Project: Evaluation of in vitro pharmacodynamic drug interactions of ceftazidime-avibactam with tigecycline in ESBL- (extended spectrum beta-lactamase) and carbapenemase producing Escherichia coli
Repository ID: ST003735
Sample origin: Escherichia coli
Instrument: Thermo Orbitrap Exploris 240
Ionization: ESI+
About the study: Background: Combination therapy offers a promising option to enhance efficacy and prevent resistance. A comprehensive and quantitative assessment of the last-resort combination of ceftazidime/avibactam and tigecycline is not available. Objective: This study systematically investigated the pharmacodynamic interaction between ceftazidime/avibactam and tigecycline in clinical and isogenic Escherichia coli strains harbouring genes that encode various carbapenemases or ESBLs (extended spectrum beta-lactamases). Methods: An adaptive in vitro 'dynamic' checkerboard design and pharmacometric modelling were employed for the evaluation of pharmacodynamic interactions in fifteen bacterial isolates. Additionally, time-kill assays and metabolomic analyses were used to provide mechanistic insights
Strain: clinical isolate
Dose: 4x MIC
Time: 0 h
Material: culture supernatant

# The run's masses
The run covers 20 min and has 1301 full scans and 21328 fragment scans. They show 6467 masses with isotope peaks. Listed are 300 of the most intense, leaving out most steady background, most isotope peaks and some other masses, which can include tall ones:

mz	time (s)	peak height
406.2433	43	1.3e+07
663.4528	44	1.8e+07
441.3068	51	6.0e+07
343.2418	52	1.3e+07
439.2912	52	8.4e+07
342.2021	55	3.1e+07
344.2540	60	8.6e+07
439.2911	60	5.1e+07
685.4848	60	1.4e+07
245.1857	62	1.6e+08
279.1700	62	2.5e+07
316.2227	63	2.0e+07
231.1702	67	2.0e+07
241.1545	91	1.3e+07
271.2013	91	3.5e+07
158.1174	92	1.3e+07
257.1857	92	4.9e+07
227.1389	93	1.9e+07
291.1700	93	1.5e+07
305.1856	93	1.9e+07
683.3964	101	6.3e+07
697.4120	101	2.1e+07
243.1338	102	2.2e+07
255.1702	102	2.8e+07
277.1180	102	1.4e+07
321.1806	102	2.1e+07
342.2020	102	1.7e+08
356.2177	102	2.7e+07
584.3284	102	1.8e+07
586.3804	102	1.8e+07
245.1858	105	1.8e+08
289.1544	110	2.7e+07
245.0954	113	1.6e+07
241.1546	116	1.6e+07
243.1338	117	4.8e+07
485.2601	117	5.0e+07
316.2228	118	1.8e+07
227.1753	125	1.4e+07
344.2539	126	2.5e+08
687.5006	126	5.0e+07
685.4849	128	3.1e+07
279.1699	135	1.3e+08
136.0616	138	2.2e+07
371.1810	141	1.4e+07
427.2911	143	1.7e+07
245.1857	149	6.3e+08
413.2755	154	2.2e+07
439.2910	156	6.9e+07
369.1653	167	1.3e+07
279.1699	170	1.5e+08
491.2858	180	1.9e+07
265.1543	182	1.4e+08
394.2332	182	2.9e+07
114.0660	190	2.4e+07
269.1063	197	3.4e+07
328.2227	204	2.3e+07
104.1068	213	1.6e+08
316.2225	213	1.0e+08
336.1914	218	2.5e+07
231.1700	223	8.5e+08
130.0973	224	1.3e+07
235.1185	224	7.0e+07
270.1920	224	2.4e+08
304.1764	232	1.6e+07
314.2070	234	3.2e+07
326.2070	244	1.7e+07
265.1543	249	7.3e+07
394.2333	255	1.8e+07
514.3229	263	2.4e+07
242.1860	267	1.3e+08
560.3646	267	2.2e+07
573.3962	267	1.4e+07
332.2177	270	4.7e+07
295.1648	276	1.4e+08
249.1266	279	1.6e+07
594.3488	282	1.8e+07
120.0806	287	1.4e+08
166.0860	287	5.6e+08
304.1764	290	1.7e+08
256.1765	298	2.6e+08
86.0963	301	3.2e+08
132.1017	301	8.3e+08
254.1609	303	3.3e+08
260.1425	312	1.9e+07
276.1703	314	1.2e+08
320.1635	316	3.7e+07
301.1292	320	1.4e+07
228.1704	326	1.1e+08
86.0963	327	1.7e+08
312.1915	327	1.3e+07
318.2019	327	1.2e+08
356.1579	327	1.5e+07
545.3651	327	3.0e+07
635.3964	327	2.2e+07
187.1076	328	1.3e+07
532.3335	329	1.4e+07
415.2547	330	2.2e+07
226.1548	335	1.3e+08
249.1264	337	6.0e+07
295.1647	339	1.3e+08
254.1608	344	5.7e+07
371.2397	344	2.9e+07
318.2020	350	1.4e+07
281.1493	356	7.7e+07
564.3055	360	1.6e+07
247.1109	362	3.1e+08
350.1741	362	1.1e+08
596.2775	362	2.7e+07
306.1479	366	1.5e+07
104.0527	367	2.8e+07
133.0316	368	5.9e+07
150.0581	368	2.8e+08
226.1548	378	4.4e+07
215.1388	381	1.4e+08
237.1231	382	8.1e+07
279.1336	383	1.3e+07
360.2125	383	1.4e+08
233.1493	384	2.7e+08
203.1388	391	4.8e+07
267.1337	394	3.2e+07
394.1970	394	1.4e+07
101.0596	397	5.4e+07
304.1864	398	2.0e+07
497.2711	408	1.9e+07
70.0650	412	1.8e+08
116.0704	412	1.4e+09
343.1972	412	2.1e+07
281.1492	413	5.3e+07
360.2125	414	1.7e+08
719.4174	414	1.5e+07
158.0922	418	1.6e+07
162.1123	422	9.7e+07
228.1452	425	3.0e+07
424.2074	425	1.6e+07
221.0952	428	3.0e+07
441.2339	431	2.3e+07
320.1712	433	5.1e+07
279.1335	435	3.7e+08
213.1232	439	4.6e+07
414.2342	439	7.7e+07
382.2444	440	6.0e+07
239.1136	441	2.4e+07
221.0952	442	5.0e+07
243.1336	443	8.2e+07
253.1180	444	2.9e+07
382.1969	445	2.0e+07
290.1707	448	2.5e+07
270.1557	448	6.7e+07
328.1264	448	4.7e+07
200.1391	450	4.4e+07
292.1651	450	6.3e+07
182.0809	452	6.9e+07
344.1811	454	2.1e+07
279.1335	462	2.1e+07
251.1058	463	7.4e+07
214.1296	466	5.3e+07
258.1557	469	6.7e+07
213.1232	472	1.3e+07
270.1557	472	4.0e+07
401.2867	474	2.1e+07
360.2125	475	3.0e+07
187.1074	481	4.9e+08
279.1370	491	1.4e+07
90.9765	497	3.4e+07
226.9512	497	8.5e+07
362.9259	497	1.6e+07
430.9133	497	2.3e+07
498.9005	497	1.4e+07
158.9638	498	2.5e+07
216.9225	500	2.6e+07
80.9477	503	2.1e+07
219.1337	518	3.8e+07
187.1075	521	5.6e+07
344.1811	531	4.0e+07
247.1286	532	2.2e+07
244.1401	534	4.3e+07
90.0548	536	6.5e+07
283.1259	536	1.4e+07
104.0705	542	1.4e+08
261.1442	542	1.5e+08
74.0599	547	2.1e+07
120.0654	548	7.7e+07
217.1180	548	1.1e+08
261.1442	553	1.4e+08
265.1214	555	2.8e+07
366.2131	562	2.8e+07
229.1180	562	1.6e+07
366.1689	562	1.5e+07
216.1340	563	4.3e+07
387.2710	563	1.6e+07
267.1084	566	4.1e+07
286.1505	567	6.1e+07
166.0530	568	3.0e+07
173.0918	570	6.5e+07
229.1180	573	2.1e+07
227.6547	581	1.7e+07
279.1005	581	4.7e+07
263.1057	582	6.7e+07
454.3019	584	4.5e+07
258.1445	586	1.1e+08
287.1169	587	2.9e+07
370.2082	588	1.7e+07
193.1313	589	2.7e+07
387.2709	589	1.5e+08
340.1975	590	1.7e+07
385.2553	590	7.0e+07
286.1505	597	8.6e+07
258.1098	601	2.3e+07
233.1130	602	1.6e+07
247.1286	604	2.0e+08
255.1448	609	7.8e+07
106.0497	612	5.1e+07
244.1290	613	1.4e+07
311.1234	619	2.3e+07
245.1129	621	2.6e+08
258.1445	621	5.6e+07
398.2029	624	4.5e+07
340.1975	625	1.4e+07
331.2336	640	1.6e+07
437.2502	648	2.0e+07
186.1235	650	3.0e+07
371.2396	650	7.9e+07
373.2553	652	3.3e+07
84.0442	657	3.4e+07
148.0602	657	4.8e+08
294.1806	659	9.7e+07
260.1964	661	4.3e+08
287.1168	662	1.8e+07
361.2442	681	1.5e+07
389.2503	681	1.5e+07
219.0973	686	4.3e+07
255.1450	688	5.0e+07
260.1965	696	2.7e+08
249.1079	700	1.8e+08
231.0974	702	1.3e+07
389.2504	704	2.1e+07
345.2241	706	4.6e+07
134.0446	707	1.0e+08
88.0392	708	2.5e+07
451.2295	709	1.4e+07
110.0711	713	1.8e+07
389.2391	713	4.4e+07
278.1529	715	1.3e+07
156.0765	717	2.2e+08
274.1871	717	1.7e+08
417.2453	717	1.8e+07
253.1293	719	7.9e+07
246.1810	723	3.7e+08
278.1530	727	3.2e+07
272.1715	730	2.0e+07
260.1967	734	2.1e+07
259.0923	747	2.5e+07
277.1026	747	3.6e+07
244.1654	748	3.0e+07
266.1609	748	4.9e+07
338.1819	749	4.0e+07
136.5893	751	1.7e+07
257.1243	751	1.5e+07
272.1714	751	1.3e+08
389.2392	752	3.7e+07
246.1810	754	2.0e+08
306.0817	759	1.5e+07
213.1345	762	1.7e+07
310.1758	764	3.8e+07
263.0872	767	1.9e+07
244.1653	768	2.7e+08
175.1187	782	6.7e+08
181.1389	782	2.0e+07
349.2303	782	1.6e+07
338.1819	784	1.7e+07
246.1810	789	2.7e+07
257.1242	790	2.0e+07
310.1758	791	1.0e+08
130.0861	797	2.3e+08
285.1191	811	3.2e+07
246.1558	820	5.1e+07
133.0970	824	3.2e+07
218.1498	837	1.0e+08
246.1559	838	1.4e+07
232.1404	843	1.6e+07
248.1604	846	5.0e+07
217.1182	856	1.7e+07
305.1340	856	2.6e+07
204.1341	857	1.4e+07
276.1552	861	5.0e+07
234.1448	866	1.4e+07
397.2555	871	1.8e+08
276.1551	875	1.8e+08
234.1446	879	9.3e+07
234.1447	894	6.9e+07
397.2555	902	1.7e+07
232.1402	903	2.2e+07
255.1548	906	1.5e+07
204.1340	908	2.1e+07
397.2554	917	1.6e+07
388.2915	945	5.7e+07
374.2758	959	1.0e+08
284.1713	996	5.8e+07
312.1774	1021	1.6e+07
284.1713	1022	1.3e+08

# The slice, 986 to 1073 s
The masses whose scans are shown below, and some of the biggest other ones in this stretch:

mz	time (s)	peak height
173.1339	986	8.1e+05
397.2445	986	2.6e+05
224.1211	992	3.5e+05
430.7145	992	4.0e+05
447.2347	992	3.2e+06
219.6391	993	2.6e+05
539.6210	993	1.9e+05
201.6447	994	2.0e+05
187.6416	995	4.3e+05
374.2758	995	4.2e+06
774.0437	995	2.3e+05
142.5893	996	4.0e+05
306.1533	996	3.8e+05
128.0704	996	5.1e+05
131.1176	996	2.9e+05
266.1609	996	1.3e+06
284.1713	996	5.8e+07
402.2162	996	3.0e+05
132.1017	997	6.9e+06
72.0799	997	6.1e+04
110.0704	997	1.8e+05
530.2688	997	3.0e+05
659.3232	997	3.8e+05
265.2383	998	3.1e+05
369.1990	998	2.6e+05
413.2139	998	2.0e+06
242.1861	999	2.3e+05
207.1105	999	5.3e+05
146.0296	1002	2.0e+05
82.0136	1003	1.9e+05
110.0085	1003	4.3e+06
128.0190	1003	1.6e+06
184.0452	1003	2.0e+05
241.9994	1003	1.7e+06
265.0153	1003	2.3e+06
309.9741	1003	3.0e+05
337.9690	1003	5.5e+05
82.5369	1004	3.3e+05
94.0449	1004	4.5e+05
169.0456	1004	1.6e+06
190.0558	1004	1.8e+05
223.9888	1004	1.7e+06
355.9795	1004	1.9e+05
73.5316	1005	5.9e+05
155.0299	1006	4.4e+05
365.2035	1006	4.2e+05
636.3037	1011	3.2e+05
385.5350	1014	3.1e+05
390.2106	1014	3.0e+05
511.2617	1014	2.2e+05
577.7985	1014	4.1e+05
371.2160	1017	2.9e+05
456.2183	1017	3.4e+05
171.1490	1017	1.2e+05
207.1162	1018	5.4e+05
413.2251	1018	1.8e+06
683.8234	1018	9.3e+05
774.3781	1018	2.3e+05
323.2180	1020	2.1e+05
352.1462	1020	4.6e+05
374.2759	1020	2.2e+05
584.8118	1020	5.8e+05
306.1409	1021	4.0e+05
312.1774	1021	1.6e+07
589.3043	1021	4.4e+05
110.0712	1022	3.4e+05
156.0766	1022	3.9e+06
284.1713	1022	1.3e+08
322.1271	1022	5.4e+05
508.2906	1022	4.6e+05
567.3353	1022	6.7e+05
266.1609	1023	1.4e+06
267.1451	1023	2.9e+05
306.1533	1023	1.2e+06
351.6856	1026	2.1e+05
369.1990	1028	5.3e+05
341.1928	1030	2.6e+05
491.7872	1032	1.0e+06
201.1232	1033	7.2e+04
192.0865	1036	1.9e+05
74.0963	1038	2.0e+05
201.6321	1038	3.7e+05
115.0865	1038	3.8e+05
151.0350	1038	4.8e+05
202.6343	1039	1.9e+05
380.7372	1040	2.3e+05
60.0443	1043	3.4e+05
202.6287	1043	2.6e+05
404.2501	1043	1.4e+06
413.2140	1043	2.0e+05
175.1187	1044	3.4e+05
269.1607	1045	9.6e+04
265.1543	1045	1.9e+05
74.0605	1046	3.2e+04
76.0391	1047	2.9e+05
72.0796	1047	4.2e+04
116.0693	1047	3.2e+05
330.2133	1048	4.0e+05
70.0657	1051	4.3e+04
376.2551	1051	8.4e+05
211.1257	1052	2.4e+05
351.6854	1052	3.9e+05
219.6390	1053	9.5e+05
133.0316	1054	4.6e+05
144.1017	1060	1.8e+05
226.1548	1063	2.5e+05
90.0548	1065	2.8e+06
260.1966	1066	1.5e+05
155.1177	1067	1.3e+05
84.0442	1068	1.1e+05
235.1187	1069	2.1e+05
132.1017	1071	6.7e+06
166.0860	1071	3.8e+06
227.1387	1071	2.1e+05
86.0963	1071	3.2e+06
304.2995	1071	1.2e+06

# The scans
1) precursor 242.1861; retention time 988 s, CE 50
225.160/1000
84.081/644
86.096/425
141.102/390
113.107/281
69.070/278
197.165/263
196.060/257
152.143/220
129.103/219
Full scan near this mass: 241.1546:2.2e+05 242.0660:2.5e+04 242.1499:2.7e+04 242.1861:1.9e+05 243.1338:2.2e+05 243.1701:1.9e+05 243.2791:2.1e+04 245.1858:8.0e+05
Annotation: Likely formula C12H23N3O2 ([M+H]+, ion C12H24N3O2+). Confidence 0.72.
Annotated peaks:
225.160 = C12H21N2O2+ (NH3 lost)
197.165 = C11H21N2O+ (CH3NO lost)
152.143 = C10H18N+ (C2H6N2O2 lost)
141.102 = C7H13N2O+
129.103 = C6H13N2O+
113.107 = C6H13N2+
86.096 = C5H12N+
84.081 = C5H10N+
69.070 = C5H9+
Structure candidates for C12H23N3O2 [M+H]+, most likely first:
3-(4-aminobutyl)-6-(2-methylpropyl)piperazine-2,5-dione, CC(C)CC1NC(=O)C(CCCCN)NC1=O (0.34)
3-(4-aminobutyl)-6-[(2S)-butan-2-yl]piperazine-2,5-dione, CCC(C)C1NC(=O)C(CCCCN)NC1=O (in silico) (0.12)
none of these (0.54)

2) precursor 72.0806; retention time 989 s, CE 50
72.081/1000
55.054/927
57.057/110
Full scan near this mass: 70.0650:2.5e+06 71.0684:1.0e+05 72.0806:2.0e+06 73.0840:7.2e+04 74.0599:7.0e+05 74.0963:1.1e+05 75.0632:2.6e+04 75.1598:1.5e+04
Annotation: Composition C4H10N+; not identified further. May be an in-source fragment. Confidence 1.00.
Annotated peaks:
72.081 = precursor
55.054 = C4H7+ (NH3 lost)

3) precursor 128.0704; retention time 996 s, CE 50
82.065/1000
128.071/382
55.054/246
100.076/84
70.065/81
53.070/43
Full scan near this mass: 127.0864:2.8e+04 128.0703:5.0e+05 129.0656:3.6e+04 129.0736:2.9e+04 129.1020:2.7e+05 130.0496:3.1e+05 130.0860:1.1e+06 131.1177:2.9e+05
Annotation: Composition C6H10NO2+; not identified further. Confidence 1.00.
Annotated peaks:
128.071 = precursor
100.076 = C5H10NO+ (CO lost)
82.065 = C5H8N+ (CH2O2 lost)
70.065 = C4H8N+ (C2H2O2 lost)
55.054 = C4H7+ (C2H3NO2 lost)
Structure candidates, most likely first:
O=C(O)C1=NCCCC1 as [M+H]+ (0.31)
Isoguvacine, O=C(O)C1=CCNCC1 as [M+H]+ (0.07)
O=C(O)C1CCC(O)CN1 as [M+H-H2O]+ (0.04)
4-Methylene-proline, C=C1CNC(C(=O)O)C1 as [M+H]+ (0.04)
none of these (0.54)

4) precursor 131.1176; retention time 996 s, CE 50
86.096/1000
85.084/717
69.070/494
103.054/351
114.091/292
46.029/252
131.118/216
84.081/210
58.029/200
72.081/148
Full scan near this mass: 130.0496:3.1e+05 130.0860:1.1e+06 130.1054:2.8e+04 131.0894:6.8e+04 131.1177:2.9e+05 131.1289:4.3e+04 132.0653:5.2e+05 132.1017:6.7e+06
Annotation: Likely formula C6H14N2O ([M+H]+, ion C6H15N2O+). Confidence 0.96. Class: Carboxylic acids and derivatives.
Annotated peaks:
131.118 = precursor
114.091 = C6H12NO+ (NH3 lost)
86.096 = C5H12N+ (CH3NO lost)
84.081 = C5H10N+ (CH5NO lost)
72.081 = C4H10N+ (C2H5NO lost)
69.070 = C5H9+ (CH6N2O lost)
58.029 = C2H4NO+ (C4H11N lost)
46.029 = CH4NO+ (C5H11N lost)
Structure candidates for C6H14N2O [M+H]+, most likely first:
N-(5-aminopentyl)formamide, NCCCCCNC=O (0.45)
none of these (0.55)

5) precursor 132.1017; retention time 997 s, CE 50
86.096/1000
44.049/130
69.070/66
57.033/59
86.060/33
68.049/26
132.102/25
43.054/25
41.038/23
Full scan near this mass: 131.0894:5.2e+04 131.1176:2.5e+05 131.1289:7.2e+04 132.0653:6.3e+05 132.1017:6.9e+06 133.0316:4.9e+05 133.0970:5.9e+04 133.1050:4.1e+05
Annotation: Level 3: C6H13NO2 | [M+H]+ | Leucine or isomer | CC(C)CC(N)C(=O)O The isomer Norleucine (CCCCC(N)C(=O)O) fits about as well.
Annotated peaks:
132.102 = precursor
86.096 = C5H12N+ (CH2O2 lost)
69.070 = C5H9+ (CH5NO2 lost)
44.049 = C2H6N+ (C4H8O2 lost)
43.054 = C3H7+ (C3H7NO2 lost)
41.038 = C3H5+ (C3H9NO2 lost)

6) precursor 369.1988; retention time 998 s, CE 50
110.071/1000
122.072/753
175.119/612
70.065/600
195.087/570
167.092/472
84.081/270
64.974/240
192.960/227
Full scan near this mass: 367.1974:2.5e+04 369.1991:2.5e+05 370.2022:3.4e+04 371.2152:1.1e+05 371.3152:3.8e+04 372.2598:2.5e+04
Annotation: Composition C14H25N8O4+; not identified further. Confidence 0.98. Class: Polypeptides.
Annotated peaks:
195.087 = C8H11N4O2+
175.119 = C6H15N4O2+
167.092 = C7H11N4O+
122.072 = C6H8N3+
110.071 = C5H8N3+
84.081 = C5H10N+
70.065 = C4H8N+

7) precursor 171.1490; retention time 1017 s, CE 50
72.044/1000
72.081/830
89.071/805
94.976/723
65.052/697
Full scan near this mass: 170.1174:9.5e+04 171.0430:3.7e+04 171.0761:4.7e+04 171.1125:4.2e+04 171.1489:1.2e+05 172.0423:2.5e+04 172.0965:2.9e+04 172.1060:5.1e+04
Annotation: Likely formula C9H18N2O ([M+H]+, ion C9H19N2O+). Confidence 0.92.
Annotated peaks:
89.071 = C3H9N2O+ (C6H10 lost)
72.081 = C4H10N+ (C5H9NO lost)
72.044 = C3H6NO+ (C6H13N lost)

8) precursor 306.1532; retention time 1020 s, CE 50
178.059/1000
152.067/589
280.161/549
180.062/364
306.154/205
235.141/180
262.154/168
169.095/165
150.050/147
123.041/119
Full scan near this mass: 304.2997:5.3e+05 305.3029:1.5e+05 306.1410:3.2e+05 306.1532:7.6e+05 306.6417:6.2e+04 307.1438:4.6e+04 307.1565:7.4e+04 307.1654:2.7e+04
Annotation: Likely formula C12H21N5O3 ([M+Na]+, ion C12H21N5NaO3+). Confidence 0.98.
Annotated peaks:
306.154 = precursor
235.141 = C11H20N2NaO2+ (CHN3O lost)
180.062 = C7H11NNaO3+
178.059 = C6H9N3NaO2+
123.041 = C5H8NaO2+
Structure candidates for C12H21N5O3 [M+Na]+, most likely first:
lysylhistidine, NCCCCC(N)C(=O)NC(Cc1cnc[nH]1)C(=O)O (0.28)
Histidinyl-Lysine, NCCCCC(NC(=O)C(N)Cc1c[nH]cn1)C(=O)O (0.06)
none of these (0.66)

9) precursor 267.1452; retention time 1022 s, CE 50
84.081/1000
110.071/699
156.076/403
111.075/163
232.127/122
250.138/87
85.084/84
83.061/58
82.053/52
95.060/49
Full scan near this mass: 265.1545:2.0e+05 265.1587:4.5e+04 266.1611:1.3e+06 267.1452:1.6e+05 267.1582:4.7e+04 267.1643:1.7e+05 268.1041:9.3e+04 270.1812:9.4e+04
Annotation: Likely formula C12H18N4O3 ([M+H]+, ion C12H19N4O3+). Confidence 0.95. Class: Carboxylic acids and derivatives.
Annotated peaks:
156.076 = C6H10N3O2+
110.071 = C5H8N3+
95.060 = C5H7N2+
84.081 = C5H10N+
83.061 = C4H7N2+
Structure candidates for C12H18N4O3 [M+H]+, most likely first:
O=C(O)C(Cc1cnc[nH]1)NC(=O)C1CCCCN1 (in silico) (0.19)
none of these (0.81)

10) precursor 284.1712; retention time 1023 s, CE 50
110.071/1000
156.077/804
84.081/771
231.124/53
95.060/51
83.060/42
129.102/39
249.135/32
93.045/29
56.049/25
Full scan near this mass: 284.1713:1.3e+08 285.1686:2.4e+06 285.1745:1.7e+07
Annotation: Appears at about the same time as scan 8, and together they fit one molecule, C12H21N5O3, as [M+Na]+ there and [M+H]+ here. [M+H]+ of C12H21N5O3; probably lysylhistidine, NCCCCC(N)C(=O)NC(Cc1cnc[nH]1)C(=O)O or a near isomer. Confidence 0.72.
Annotated peaks:
231.124 = C12H15N4O+ (2 H2O + NH3 lost)
156.077 = C6H10N3O2+
110.071 = C5H8N3+
95.060 = C5H7N2+
84.081 = C5H10N+
83.060 = C4H7N2+

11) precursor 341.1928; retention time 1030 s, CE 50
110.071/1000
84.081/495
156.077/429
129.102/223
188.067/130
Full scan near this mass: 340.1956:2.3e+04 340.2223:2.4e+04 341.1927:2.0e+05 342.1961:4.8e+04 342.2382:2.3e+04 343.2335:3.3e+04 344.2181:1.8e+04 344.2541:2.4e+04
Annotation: Likely formula C14H24N6O4 ([M+H]+, ion C14H25N6O4+). Confidence 1.00.
Annotated peaks:
188.067 = C6H10N3O4+
156.077 = C6H10N3O2+
129.102 = C6H13N2O+
110.071 = C5H8N3+
84.081 = C5H10N+

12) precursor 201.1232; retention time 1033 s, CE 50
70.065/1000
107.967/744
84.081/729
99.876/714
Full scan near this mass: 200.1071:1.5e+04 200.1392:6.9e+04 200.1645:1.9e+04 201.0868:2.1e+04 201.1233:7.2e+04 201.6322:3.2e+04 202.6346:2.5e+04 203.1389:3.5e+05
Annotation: Likely formula C9H16N2O3 ([M+H]+, ion C9H17N2O3+). Confidence 0.71.
Annotated peaks:
84.081 = C5H10N+
70.065 = C4H8N+

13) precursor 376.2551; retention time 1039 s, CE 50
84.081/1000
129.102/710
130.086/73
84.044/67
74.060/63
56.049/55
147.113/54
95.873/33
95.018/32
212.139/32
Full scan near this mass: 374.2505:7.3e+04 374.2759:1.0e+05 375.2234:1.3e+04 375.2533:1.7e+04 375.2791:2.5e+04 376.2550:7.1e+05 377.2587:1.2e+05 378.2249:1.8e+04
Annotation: Likely formula C16H33N5O5 ([M+H]+, ion C16H34N5O5+). Confidence 0.99.
Annotated peaks:
147.113 = C6H15N2O2+
130.086 = C6H12NO2+
129.102 = C6H13N2O+
84.081 = C5H10N+
84.044 = C4H6NO+
74.060 = C3H8NO+
56.049 = C3H6N+
Structure candidates for C16H33N5O5 [M+H]+, most likely first:
lysylthreonyllysine, CC(O)C(NC(=O)C(N)CCCCN)C(=O)NC(CCCCN)C(=O)O (0.21)
threonyllysyllysine, CC(O)C(N)C(=O)NC(CCCCN)C(=O)NC(CCCCN)C(=O)O (0.06)
none of these (0.73)

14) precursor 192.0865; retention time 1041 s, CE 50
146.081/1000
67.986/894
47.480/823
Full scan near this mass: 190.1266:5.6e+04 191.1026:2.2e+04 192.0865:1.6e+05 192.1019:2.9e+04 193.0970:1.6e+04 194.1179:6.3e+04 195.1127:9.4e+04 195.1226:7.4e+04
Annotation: Composition C7H14NO5+; not identified further. This scan alone may not settle the call. Some main peaks are unassigned, so the spectrum may be mixed.

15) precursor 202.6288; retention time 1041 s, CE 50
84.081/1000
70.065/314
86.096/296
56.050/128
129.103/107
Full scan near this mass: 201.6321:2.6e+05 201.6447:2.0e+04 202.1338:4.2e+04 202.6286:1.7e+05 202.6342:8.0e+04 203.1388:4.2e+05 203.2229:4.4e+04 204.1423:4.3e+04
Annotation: Not annotated.

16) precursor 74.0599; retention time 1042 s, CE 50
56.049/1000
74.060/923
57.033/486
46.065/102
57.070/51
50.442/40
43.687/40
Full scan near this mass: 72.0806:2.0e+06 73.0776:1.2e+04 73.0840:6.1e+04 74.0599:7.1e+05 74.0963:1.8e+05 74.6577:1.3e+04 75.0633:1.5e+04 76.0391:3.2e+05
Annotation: Likely formula C3H7NO ([M+H]+, ion C3H8NO+). Confidence 0.89.
Annotated peaks:
74.060 = precursor
57.033 = C3H5O+ (NH3 lost)
56.049 = C3H6N+ (H2O lost)
46.065 = C2H8N+ (CO lost)
Structure candidates for C3H7NO [M+H]+, most likely first:
Aminoacetone, CC(=O)CN (0.39)
Propanamide, CCC(N)=O (0.09)
2-aminoprop-2-en-1-ol, C=C(N)CO (0.03)
none of these (0.49)

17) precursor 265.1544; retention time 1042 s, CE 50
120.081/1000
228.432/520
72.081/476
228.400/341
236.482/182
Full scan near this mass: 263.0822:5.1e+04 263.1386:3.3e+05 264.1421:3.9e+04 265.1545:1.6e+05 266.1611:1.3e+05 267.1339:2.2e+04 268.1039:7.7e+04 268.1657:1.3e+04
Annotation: [M+H]+ of C14H20N2O3; probably Phenylalanylvaline, CC(C)C(NC(=O)C(N)Cc1ccccc1)C(=O)O or a near isomer. Confidence 0.78.
Annotated peaks:
120.081 = C8H10N+
72.081 = C4H10N+

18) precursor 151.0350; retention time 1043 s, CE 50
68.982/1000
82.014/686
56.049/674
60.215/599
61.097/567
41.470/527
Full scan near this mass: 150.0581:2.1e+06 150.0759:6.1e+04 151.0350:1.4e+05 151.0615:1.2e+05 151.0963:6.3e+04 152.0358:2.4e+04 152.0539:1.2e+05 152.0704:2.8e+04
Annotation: Reads as magnesium adduct ion (MgC5H7N2O2+). This scan alone may not settle the call. Confidence 0.82. The spectrum may be mixed.

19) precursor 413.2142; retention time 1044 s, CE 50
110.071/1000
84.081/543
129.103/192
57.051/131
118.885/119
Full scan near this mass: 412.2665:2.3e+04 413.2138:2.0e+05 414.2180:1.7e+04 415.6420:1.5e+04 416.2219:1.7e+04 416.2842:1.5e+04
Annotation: Tentatively NCCCCC(NC(=O)C(N)Cc1cnc[nH]1)C(=O)NC(CCC(=O)O)C(=O)O or a related isomer (C17H28N6O6, [M+H]+). Confidence 0.58.
Annotated peaks:
129.103 = C6H13N2O+
110.071 = C5H8N3+
84.081 = C5H10N+

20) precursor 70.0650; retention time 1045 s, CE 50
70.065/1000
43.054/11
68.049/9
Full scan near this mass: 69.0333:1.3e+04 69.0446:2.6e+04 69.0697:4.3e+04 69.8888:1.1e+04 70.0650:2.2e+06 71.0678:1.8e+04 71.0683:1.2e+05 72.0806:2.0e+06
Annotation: Composition C4H8N+; not identified further. Confidence 0.99.
Annotated peaks:
70.065 = precursor
43.054 = C3H7+ (HCN lost)

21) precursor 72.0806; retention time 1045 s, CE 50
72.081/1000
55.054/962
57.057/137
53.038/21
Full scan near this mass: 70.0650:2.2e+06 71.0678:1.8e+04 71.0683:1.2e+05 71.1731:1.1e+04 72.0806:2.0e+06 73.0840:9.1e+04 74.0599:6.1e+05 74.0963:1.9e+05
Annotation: Composition C4H10N+; not identified further. Confidence 1.00.
Annotated peaks:
72.081 = precursor
55.054 = C4H7+ (NH3 lost)

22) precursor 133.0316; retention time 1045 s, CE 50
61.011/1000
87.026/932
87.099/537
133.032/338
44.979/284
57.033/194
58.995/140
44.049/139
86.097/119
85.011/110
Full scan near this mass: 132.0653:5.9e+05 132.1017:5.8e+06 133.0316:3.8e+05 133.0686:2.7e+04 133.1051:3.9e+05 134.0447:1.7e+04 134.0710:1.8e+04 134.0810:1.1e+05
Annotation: Neutral losses: CH2O2 to 87.026. Small ions: 57.033 C3H5O+. The spectrum may be mixed.

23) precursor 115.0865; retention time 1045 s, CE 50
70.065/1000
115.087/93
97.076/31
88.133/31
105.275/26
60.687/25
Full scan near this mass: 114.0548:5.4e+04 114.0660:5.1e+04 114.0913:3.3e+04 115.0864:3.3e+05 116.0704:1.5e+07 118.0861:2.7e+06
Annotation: Composition C5H11N2O+; not identified further. Confidence 1.00.
Annotated peaks:
115.087 = precursor
70.065 = C4H8N+ (CH3NO lost)
Structure candidates, most likely first:
3-aminopiperidin-2-one, NC1CCCNC1=O as [M+H]+ (0.27)
Ornithine, NCCCC(N)C(=O)O as [M+H-H2O]+ (0.27)
prolinamide, NC(=O)C1CCCN1 as [M+H]+ (0.07)
none of these (0.39)

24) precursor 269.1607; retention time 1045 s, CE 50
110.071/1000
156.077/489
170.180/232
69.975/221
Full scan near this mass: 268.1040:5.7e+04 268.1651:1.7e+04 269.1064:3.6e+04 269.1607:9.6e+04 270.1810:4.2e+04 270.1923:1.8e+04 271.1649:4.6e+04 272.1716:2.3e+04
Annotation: Tentatively Histidinyl-Isoleucine, CCC(C)C(NC(=O)C(N)Cc1c[nH]cn1)C(=O)O or a related isomer (C12H20N4O3, [M+H]+). Confidence 0.56.
Annotated peaks:
156.077 = C6H10N3O2+
110.071 = C5H8N3+
Structure candidates for C12H20N4O3 [M+H]+, most likely first:
Histidinyl-Isoleucine, CCC(C)C(NC(=O)C(N)Cc1c[nH]cn1)C(=O)O (0.10)
none of these (0.90)

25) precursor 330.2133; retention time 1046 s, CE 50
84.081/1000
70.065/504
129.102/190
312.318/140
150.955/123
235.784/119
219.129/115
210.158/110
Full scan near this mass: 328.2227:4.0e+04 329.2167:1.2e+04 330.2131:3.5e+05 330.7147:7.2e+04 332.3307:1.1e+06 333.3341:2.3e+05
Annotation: Likely formula C14H27N5O4 ([M+H]+, ion C14H28N5O4+). Confidence 0.75.
Annotated peaks:
129.102 = C6H13N2O+
84.081 = C5H10N+
70.065 = C4H8N+

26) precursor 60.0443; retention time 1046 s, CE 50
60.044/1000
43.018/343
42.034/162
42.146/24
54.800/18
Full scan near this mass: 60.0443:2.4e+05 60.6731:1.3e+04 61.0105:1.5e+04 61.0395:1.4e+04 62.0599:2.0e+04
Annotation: Likely Acetamide, CC(N)=O (C2H5NO, [M+H]+). Confidence 0.80. Class: Carboximidic acids and derivatives.
Annotated peaks:
60.044 = precursor
43.018 = C2H3O+ (NH3 lost)
42.034 = C2H4N+ (H2O lost)
Structure candidates for C2H5NO [M+H]+, most likely first:
Acetamide, CC(N)=O (0.80)
none of these (0.20)

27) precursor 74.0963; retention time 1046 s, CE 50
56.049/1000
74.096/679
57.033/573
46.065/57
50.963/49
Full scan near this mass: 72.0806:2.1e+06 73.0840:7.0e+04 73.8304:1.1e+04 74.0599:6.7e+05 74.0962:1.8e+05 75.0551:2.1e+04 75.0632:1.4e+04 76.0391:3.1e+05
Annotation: Best ion formula, uncertain: C4H12N+. The spectrum may be mixed.

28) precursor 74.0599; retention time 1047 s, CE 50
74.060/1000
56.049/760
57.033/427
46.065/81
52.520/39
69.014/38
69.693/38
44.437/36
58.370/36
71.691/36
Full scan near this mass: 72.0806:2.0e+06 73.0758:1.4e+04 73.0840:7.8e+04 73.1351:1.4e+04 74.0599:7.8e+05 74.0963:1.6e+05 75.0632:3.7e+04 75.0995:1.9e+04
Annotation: Composition C3H8NO+; not identified further. May be an in-source fragment. Confidence 1.00.
Annotated peaks:
74.060 = precursor
57.033 = C3H5O+ (NH3 lost)
56.049 = C3H6N+ (H2O lost)
46.065 = C2H8N+ (CO lost)

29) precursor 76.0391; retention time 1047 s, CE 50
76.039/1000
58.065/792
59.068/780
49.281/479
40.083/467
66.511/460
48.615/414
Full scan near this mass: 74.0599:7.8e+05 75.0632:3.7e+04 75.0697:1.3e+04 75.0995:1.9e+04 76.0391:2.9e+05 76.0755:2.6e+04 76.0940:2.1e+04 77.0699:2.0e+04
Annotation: Best ion formula, uncertain: C2H6NO2+. Some main peaks are unassigned, so the spectrum may be mixed.

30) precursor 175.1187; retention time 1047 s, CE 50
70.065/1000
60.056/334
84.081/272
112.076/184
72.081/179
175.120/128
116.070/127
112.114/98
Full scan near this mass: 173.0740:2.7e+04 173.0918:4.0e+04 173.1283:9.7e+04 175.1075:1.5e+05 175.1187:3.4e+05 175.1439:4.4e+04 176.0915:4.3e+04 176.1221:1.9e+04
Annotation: Composition C6H15N4O2+; not identified further. Confidence 1.00.
Annotated peaks:
175.120 = precursor
116.070 = C5H10NO2+ (CH5N3 lost)
84.081 = C5H10N+ (CH5N3O2 lost)
72.081 = C4H10N+
70.065 = C4H8N+

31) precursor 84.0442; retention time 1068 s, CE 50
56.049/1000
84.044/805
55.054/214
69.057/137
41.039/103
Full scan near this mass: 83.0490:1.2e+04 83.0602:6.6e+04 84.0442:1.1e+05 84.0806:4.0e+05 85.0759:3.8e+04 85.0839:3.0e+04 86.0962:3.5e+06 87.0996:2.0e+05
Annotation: Composition C4H6NO+; not identified further. May be an in-source fragment. Confidence 1.00.
Annotated peaks:
84.044 = precursor
56.049 = C3H6N+ (CO lost)
41.039 = C3H5+ (HNCO lost)

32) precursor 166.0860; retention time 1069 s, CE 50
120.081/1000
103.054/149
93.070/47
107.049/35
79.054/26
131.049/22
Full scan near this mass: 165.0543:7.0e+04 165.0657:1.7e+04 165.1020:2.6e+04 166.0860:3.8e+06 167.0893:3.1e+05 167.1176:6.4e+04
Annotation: [M+H]+ of Phenylalanine (C9H11NO2); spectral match. c1cccc(CC(N)C(=O)O)c1.
Annotated peaks:
131.049 = C9H7O+ (H2O + NH3 lost)
120.081 = C8H10N+ (CH2O2 lost)
107.049 = C7H7O+ (C2H5NO lost)
103.054 = C8H7+ (CH5NO2 lost)
93.070 = C7H9+ (C2H3NO2 lost)
79.054 = C6H7+ (C3H5NO2 lost)

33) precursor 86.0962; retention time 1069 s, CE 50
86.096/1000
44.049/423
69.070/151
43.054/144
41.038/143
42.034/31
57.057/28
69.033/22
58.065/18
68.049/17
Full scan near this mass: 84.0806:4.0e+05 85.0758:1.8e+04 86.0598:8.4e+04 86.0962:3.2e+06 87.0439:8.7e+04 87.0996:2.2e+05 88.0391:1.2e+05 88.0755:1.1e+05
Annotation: Composition C5H12N+; not identified further. May be an in-source fragment. Confidence 1.00.
Annotated peaks:
86.096 = precursor
69.070 = C5H9+ (NH3 lost)
58.065 = C3H8N+ (C2H4 lost)
44.049 = C2H6N+ (C3H6 lost)
43.054 = C3H7+ (C2H5N lost)
42.034 = C2H4N+ (C3H8 lost)
41.038 = C3H5+ (C2H7N lost)

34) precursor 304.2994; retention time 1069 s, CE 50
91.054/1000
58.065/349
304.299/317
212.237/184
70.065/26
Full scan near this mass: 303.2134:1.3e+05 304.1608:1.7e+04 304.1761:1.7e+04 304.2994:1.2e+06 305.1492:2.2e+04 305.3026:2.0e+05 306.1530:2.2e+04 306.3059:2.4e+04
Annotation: Composition C21H38N+; not identified further. Confidence 1.00. Class: Benzene and substituted derivatives.
Annotated peaks:
304.299 = precursor
212.237 = C14H30N+ (C7H8 lost)
91.054 = C7H7+
58.065 = C3H8N+

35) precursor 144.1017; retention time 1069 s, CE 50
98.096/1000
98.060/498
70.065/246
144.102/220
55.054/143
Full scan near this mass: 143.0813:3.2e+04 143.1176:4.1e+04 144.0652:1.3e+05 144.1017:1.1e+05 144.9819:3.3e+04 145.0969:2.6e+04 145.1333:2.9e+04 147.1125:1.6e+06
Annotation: Composition C7H14NO2+; not identified further. Confidence 1.00.
Annotated peaks:
144.102 = precursor
98.096 = C6H12N+ (CH2O2 lost)
98.060 = C5H8NO+ (C2H6O lost)
70.065 = C4H8N+ (C3H6O2 lost)
55.054 = C4H7+ (C3H7NO2 lost)

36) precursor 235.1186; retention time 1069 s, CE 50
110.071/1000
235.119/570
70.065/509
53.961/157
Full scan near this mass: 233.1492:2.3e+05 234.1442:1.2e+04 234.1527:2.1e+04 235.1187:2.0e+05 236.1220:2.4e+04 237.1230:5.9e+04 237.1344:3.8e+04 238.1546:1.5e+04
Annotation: Best structure, with high confidence: Cyclo(his-pro), O=C1C(Cc2cnc[nH]2)N=C(O)C2CCCN12 (C11H14N4O2, [M+H]+). Confidence 0.96.
Annotated peaks:
235.119 = precursor
110.071 = C5H8N3+ histidine immonium
70.065 = C4H8N+ pyrrolinium (proline/pyrrolidine immonium)
Structure candidates for C11H14N4O2 [M+H]+, most likely first:
Cyclo(his-pro), O=C1C(Cc2cnc[nH]2)N=C(O)C2CCCN12 (0.96)
none of these (0.04)

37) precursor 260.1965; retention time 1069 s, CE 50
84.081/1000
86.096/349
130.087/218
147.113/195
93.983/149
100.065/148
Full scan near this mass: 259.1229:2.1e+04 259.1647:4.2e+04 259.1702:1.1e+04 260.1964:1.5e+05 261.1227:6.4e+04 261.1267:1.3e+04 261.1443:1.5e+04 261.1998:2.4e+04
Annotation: Likely formula C12H25N3O3 ([M+H]+, ion C12H26N3O3+). Confidence 0.98. Class: Carboxylic acids and derivatives.
Annotated peaks:
147.113 = C6H15N2O2+
130.087 = C6H12NO2+
86.096 = C5H12N+
84.081 = C5H10N+

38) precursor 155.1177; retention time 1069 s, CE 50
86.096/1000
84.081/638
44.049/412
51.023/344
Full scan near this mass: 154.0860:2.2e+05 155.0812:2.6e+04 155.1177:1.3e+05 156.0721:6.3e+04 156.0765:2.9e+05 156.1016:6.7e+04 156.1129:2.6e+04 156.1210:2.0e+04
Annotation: Composition C8H15N2O+; not identified further. Confidence 0.99.
Annotated peaks:
86.096 = C5H12N+ (C3H3NO lost)
84.081 = C5H10N+ (C3H5NO lost)
51.023 = C4H3+
44.049 = C2H6N+

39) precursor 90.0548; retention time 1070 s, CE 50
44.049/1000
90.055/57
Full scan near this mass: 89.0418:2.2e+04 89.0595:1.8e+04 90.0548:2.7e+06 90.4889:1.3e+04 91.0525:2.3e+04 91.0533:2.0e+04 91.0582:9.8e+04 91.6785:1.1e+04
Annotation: Composition C3H8NO2+; not identified further. Confidence 1.00.
Annotated peaks:
90.055 = precursor
44.049 = C2H6N+ (CH2O2 lost)
Structure candidates for C3H7NO2 [M+H]+, most likely first:
Alanine, CC(N)C(=O)O (0.34)
Sarcosine, CNCC(=O)O (0.03)
none of these (0.63)

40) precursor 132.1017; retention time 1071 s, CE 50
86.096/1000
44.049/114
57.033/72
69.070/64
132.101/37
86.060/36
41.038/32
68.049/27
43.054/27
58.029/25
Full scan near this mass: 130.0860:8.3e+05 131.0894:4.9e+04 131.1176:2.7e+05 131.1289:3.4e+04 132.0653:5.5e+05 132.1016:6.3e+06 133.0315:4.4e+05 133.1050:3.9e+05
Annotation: C6H13NO2, [M+H]+: Leucine or an isomer (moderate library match). CC(C)CC(N)C(=O)O Alternative with the same formula: Norleucine (CCCCC(N)C(=O)O).
Annotated peaks:
132.101 = precursor
86.096 = C5H12N+ (CH2O2 lost)
69.070 = C5H9+ (CH5NO2 lost)
44.049 = C2H6N+ (C4H8O2 lost)
43.054 = C3H7+ (C3H7NO2 lost)
41.038 = C3H5+ (C3H9NO2 lost)

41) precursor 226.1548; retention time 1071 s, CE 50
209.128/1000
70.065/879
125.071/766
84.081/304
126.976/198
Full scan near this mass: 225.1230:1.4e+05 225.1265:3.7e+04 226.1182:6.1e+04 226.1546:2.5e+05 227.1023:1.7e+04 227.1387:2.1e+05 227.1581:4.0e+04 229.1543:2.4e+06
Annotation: Likely formula C11H19N3O2 ([M+H]+, ion C11H20N3O2+). Confidence 0.81.
Annotated peaks:
209.128 = C11H17N2O2+ (NH3 lost)
125.071 = C6H9N2O+
84.081 = C5H10N+
70.065 = C4H8N+

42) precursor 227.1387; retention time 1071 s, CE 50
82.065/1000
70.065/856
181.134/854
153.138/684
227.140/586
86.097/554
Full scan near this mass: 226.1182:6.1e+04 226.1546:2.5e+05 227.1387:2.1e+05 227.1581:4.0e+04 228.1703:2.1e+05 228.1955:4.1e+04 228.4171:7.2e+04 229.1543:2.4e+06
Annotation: Likely formula C11H18N2O3 ([M+H]+, ion C11H19N2O3+). Confidence 0.95.
Annotated peaks:
227.140 = precursor
181.134 = C10H17N2O+ (CH2O2 lost)
153.138 = C9H17N2+ (C2H2O3 lost)
86.097 = C5H12N+
82.065 = C5H8N+
70.065 = C4H8N+

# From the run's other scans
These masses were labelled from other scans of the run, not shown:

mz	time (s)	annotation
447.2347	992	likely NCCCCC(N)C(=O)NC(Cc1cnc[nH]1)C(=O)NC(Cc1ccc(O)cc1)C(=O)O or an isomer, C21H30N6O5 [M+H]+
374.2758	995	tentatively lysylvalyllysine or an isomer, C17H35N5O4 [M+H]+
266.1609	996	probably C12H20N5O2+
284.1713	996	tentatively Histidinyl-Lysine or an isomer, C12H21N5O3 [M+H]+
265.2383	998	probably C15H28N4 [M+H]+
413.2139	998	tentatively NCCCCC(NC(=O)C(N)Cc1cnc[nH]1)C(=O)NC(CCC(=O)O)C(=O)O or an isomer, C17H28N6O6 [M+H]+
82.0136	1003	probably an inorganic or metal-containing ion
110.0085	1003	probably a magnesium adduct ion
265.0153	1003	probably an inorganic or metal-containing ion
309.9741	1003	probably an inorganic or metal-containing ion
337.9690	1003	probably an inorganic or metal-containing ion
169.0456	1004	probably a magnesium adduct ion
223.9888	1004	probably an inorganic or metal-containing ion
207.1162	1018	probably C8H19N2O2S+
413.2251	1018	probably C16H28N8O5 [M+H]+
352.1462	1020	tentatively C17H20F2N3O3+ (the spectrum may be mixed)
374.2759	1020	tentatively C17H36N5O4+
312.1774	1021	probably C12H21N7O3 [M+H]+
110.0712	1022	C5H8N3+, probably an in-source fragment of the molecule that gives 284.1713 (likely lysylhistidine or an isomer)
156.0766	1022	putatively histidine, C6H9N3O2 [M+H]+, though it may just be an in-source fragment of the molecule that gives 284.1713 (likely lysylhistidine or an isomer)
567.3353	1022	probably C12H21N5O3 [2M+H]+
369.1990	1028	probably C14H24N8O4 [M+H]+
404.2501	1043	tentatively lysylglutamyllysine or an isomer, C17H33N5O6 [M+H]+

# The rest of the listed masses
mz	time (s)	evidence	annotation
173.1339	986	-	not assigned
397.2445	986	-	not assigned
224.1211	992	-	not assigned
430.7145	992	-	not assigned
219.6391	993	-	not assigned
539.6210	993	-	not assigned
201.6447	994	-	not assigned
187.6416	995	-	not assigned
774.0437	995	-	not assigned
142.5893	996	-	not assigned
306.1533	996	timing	probably [M+Na]+ of the molecule that gives 284.1713 (tentatively Histidinyl-Lysine or an isomer)
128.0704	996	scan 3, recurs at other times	C6H10NO2+ (perhaps background, or a peak's tail)
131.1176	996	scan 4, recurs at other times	probably C6H14N2O [M+H]+ (perhaps background, or a peak's tail)
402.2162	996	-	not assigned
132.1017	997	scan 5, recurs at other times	tentatively Leucine or an isomer, C6H13NO2 [M+H]+ (perhaps background, or a peak's tail)
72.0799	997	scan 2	C4H10N+
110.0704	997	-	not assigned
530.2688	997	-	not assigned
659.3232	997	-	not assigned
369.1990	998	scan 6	C14H25N8O4+
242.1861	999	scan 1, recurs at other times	probably C12H23N3O2 [M+H]+ (perhaps background, or a peak's tail)
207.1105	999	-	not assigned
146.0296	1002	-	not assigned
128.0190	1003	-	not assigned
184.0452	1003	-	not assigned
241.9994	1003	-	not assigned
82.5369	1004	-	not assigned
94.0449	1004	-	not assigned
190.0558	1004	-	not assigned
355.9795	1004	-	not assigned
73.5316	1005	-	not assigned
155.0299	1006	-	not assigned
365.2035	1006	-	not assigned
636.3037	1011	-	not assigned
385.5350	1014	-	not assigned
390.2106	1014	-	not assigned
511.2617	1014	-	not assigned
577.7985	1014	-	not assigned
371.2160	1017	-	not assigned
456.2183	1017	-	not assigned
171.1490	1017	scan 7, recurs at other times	probably C9H18N2O [M+H]+ (perhaps background, or a peak's tail)
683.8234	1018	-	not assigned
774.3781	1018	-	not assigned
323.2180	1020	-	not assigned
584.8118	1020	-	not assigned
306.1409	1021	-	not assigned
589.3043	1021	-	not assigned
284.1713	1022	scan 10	likely lysylhistidine or an isomer, C12H21N5O3 [M+H]+
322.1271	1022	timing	probably [M+K]+ of the molecule that gives 284.1713 (likely lysylhistidine or an isomer)
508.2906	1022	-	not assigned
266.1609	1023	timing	probably [M+H-H2O]+ of the molecule that gives 284.1713 (likely lysylhistidine or an isomer)
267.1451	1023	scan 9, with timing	probably [M+H-NH3]+ of the molecule that gives 567.3353 (C12H21N5O3)
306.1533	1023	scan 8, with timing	probably [M+Na]+ of the molecule that gives 284.1713 (likely lysylhistidine or an isomer)
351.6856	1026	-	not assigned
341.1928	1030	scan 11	probably C14H24N6O4 [M+H]+
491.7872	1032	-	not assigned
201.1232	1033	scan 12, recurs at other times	probably C9H16N2O3 [M+H]+ (perhaps background, or a peak's tail)
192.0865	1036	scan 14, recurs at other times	probably C7H14NO5+ (the spectrum may be mixed) (perhaps background, or a peak's tail)
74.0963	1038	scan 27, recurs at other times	tentatively C4H12N+ (the spectrum may be mixed) (perhaps background, or a peak's tail)
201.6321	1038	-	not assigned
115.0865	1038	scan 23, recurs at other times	C5H11N2O+ (perhaps background, or a peak's tail)
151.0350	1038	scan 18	probably a magnesium adduct ion
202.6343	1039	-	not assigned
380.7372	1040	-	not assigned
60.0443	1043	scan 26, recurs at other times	likely Acetamide, C2H5NO [M+H]+ (perhaps background, or a peak's tail)
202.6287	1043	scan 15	not assigned
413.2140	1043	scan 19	tentatively NCCCCC(NC(=O)C(N)Cc1cnc[nH]1)C(=O)NC(CCC(=O)O)C(=O)O or an isomer, C17H28N6O6 [M+H]+
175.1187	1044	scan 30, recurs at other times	C6H15N4O2+ (perhaps background, or a peak's tail)
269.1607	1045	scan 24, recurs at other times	tentatively Histidinyl-Isoleucine or an isomer, C12H20N4O3 [M+H]+ (perhaps background, or a peak's tail)
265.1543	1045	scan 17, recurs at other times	likely Phenylalanylvaline or an isomer, C14H20N2O3 [M+H]+ (perhaps background, or a peak's tail)
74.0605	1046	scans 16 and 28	probably C3H7NO [M+H]+
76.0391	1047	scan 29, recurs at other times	tentatively C2H6NO2+ (the spectrum may be mixed) (perhaps background, or a peak's tail)
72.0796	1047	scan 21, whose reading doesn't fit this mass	not assigned
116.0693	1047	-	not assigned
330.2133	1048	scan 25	probably C14H27N5O4 [M+H]+
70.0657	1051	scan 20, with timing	C4H8N+, probably an in-source fragment of the molecule that gives 330.2133 (C14H27N5O4)
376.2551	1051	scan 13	probably C16H33N5O5 [M+H]+
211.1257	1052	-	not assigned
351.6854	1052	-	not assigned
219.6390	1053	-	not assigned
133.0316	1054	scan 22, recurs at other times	not assigned (perhaps background, or a peak's tail)
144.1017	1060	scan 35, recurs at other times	C7H14NO2+ (perhaps background, or a peak's tail)
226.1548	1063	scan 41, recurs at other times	probably C11H19N3O2 [M+H]+ (perhaps background, or a peak's tail)
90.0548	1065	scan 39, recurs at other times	C3H8NO2+ (perhaps background, or a peak's tail)
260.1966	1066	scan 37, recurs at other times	probably C12H25N3O3 [M+H]+ (perhaps background, or a peak's tail)
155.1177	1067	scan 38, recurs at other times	C8H15N2O+ (perhaps background, or a peak's tail)
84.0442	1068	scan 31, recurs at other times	C4H6NO+ (perhaps background, or a peak's tail)
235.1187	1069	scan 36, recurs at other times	Cyclo(his-pro), C11H14N4O2 [M+H]+ (perhaps background, or a peak's tail)
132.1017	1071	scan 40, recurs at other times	tentatively Leucine or an isomer, C6H13NO2 [M+H]+ (perhaps background, or a peak's tail)
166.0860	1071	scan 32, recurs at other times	putatively Phenylalanine, C9H11NO2 [M+H]+ (perhaps background, or a peak's tail)
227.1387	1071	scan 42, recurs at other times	probably C11H18N2O3 [M+H]+ (perhaps background, or a peak's tail)
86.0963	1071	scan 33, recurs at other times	C5H12N+ (perhaps background, or a peak's tail)
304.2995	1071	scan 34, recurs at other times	C21H38N+ (perhaps background, or a peak's tail)

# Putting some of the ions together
- At 996 s, 2 masses probably come from one molecule, tentatively Histidinyl-Lysine or an isomer (C12H21N5O3): 284.1713 [M+H]+ and 306.1533 [M+Na]+.
- At 1022 s, 5 masses probably come from one molecule, likely lysylhistidine or an isomer (C12H21N5O3): 284.1713 [M+H]+, 306.1533 [M+Na]+, 322.1271 [M+K]+, 266.1609 [M+H-H2O]+ and 110.0712 fragment.
- At 1022 s, 2 masses probably come from one molecule, C12H21N5O3: 567.3353 [2M+H]+ and 267.1451 [M+H-NH3]+.
- At 1048 s, 2 masses probably come from one molecule, C14H27N5O4: 330.2133 [M+H]+ and 70.0657 fragment.